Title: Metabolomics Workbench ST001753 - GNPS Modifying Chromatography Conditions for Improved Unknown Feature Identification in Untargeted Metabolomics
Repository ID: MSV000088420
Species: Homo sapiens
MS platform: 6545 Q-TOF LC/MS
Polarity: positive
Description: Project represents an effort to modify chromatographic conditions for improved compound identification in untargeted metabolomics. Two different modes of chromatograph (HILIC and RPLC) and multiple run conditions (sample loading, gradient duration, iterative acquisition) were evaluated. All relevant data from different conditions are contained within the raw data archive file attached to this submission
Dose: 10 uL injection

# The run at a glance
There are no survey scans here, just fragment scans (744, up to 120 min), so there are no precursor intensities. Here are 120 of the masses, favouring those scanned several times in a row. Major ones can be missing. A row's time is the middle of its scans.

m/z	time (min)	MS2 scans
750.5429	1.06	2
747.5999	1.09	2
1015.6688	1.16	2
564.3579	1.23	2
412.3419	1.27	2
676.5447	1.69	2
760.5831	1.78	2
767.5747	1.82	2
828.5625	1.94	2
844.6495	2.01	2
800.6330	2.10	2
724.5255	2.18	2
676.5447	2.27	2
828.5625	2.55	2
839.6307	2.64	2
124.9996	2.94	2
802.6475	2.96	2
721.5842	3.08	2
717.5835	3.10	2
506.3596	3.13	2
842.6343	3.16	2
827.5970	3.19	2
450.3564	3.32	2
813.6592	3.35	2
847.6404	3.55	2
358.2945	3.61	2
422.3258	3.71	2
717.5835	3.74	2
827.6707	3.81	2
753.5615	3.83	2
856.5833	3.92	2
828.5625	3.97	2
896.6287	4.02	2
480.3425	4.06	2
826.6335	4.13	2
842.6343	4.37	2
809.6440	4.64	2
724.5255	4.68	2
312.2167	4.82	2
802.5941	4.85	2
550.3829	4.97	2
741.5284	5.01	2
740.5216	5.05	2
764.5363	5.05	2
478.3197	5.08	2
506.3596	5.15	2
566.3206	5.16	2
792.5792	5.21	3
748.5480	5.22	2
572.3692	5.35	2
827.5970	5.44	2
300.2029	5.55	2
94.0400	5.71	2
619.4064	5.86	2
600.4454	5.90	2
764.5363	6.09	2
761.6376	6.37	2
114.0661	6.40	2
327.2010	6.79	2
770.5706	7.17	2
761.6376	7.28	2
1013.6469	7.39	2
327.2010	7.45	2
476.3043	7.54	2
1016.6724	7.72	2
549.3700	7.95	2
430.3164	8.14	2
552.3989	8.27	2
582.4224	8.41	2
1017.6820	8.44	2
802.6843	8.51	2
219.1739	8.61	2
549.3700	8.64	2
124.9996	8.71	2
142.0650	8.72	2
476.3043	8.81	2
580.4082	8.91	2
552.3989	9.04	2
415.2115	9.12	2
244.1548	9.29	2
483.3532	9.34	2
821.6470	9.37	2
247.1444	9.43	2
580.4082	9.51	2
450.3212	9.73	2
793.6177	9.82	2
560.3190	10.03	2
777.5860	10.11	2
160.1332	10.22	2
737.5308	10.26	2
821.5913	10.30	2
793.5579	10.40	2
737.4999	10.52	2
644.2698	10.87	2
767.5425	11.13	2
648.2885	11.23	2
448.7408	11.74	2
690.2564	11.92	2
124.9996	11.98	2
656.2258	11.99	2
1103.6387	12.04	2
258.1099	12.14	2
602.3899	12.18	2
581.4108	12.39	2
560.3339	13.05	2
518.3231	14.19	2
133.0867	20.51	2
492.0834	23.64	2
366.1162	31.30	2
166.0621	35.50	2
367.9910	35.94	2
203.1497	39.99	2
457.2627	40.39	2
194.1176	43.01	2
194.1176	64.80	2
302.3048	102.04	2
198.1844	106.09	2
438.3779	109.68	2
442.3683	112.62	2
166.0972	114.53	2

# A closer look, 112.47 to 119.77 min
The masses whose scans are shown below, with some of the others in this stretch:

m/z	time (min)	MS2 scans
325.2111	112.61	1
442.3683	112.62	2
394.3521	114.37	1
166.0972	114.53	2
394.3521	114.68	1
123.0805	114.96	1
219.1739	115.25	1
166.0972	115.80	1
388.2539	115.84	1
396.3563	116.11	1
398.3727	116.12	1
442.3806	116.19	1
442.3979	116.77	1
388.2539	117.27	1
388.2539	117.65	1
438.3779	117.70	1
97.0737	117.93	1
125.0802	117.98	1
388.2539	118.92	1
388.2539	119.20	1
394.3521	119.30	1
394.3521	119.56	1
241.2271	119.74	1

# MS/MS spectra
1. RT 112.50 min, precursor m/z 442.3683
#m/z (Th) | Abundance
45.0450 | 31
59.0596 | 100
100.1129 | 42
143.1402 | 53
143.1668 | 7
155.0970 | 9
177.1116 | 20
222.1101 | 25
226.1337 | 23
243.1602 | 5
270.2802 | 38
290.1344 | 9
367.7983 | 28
Fragments with one fitting formula: 100.1129 C6H14N+, 59.0596 C2H7N2+. No confident formula. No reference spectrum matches.

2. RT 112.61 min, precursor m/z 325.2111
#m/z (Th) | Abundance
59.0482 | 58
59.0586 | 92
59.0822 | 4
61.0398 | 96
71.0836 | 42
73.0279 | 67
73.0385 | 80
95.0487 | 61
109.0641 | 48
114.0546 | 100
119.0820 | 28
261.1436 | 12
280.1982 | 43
Fragments with one fitting formula: 114.0546 C5H8NO2+, 73.0385 C2H5N2O+, 73.0279 C3H5O2+, 59.0482 C3H7O+. No confident formula. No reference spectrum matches.

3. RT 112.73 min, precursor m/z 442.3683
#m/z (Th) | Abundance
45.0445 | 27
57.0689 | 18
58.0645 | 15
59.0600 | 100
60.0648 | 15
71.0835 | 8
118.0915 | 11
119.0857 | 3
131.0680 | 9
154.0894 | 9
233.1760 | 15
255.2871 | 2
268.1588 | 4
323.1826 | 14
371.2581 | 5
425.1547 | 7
Fragments with one fitting formula: 59.0600 C2H7N2+, 58.0645 C3H8N+, 57.0689 C4H9+. No confident formula. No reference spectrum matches.

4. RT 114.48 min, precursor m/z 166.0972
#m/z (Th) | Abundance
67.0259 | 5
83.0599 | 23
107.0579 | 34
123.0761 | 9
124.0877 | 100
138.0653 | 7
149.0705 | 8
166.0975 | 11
Likely formula C8H11N3O ([M+H]+, ion C8H12N3O+).
Candidates for C8H11N3O [M+H]+, with the chance of each:
N-(2,5-dimethylpyrimidin-4-yl)acetamide, CC(=O)Nc1nc(C)ncc1C (in silico), p=0.07
CC(=O)Nc1cnc(C)nc1C (in silico), p=0.04
not listed, p=0.89
Peak formulas, by exact mass:
83.0599: C4H7N2+ loss of C4H5NO
124.0877: C6H10N3+ loss of C2H2O
138.0653: C6H8N3O+ loss of C2H4
149.0705: C8H9N2O+ loss of NH3
166.0975: C8H12N3O+ (precursor)

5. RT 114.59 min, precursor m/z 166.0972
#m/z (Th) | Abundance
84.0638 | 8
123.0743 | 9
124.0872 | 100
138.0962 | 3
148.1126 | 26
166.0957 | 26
Best ion formula, uncertain: C8H12N3O+.
Peak formulas, by exact mass:
124.0872: C6H10N3+ loss of C2H2O
166.0957: C8H12N3O+ (precursor)

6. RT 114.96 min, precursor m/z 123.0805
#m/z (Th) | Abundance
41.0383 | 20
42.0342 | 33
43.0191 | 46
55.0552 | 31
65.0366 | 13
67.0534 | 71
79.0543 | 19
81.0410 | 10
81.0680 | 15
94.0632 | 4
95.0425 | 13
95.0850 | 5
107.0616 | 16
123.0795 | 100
Best ion formula, uncertain: C8H11O+. A better scan would help confirm this.

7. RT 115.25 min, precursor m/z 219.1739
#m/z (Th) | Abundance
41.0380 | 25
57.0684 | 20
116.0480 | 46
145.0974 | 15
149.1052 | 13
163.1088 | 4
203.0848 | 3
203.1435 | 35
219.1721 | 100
Best ion formula, uncertain: C15H23O+.

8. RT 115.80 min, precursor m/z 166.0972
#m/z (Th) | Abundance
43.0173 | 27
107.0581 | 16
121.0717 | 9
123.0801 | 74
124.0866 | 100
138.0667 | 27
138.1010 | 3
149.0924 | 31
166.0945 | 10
Likely formula C8H11N3O ([M+H]+, ion C8H12N3O+).
Peak formulas, by exact mass:
43.0173: C2H3O+
124.0866: C6H10N3+ loss of C2H2O
138.0667: C6H8N3O+ loss of C2H4

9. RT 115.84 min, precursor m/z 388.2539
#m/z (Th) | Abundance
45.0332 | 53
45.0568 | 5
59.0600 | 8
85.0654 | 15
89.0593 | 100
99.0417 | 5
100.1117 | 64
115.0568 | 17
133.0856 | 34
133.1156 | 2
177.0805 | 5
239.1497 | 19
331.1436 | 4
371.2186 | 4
Best ion formula, uncertain: C16H38NO9+.
Peak formulas, by exact mass:
45.0332: C2H5O+
85.0654: C5H9O+
89.0593: C4H9O2+
133.0856: C6H13O3+
239.1497: C10H23O6+

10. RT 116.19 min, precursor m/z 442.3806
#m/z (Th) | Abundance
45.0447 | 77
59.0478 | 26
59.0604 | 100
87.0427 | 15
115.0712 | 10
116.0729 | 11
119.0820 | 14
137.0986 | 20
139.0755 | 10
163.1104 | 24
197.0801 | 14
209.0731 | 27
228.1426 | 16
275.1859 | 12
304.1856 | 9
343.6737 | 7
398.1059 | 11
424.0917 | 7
Fragments with one fitting formula: 87.0427 C4H7O2+, 59.0604 C2H7N2+. No confident formula. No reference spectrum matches.

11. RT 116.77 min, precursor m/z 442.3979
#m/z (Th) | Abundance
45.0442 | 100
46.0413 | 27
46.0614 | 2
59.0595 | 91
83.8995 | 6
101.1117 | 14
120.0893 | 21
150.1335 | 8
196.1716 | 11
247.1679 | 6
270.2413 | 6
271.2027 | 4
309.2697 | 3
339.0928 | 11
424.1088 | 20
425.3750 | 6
Fragments with one fitting formula: 59.0595 C2H7N2+. Formula candidates: C25H52N3O3+, score 0.43. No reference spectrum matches.

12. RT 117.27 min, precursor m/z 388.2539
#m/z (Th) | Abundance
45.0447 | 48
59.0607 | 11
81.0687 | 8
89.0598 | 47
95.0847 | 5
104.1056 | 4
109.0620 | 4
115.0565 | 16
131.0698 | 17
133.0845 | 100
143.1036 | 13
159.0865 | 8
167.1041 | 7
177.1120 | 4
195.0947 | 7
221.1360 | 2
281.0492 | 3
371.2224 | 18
Best ion formula, uncertain: C16H38NO9+.

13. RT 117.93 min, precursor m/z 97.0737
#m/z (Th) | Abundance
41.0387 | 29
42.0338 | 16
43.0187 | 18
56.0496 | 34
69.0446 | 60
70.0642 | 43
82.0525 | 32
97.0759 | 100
Fragments with one fitting formula: 70.0642 C4H8N+. Possible markers: 70.0642 (proline immonium). No confident formula. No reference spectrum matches.

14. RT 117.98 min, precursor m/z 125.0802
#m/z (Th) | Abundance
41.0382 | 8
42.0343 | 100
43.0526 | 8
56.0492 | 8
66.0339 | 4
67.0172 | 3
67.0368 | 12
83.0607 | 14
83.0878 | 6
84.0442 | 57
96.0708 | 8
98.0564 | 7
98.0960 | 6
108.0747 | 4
Fragments with one fitting formula: 56.0492 C3H6N+, 42.0343 C2H4N+. No confident formula. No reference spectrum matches.

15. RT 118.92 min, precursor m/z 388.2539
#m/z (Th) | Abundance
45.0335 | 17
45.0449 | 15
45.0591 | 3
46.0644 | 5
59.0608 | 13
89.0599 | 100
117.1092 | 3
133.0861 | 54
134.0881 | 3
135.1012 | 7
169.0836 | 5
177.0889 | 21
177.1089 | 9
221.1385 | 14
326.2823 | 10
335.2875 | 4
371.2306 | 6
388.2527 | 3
Fragments with one fitting formula: 135.1012 C6H15O3+, 89.0599 C4H9O2+, 59.0608 C2H7N2+, 45.0335 C2H5O+. Possible markers: 89.0599 (polyethylene glycol unit). Formula candidates: C17H34N5O5+, score 0.15. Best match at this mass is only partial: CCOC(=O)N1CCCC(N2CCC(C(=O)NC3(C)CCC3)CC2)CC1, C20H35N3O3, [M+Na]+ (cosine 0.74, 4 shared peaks).

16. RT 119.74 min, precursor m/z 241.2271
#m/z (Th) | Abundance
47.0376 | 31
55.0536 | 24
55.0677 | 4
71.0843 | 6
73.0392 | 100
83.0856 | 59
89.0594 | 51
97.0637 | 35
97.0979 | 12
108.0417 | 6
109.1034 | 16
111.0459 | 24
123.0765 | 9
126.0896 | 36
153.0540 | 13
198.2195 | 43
Fragments with one fitting formula: 83.0856 C6H11+, 73.0392 C2H5N2O+, 71.0843 C5H11+, 55.0536 C4H7+. No confident formula. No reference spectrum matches.

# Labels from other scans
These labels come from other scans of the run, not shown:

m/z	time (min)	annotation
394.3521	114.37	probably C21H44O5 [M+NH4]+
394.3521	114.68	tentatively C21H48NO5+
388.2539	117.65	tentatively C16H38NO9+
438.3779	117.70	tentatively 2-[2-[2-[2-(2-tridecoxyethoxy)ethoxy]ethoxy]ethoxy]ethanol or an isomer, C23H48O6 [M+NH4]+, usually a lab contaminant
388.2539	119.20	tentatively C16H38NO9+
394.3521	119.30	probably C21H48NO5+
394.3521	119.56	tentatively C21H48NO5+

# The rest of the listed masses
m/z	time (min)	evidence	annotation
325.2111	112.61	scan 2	unlabelled
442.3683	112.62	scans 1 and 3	unlabelled
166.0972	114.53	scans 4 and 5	probably C8H11N3O [M+H]+
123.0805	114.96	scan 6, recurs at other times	tentatively C8H11O+ (perhaps background, or a peak's tail)
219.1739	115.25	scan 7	tentatively C15H23O+
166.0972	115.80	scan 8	probably C8H11N3O [M+H]+
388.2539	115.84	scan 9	tentatively C16H38NO9+
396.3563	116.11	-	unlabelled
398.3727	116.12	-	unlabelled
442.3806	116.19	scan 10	unlabelled
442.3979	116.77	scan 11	unlabelled
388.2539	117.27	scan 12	tentatively C16H38NO9+
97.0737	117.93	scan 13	unlabelled
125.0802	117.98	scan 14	unlabelled
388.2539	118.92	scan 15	unlabelled
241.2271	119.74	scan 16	unlabelled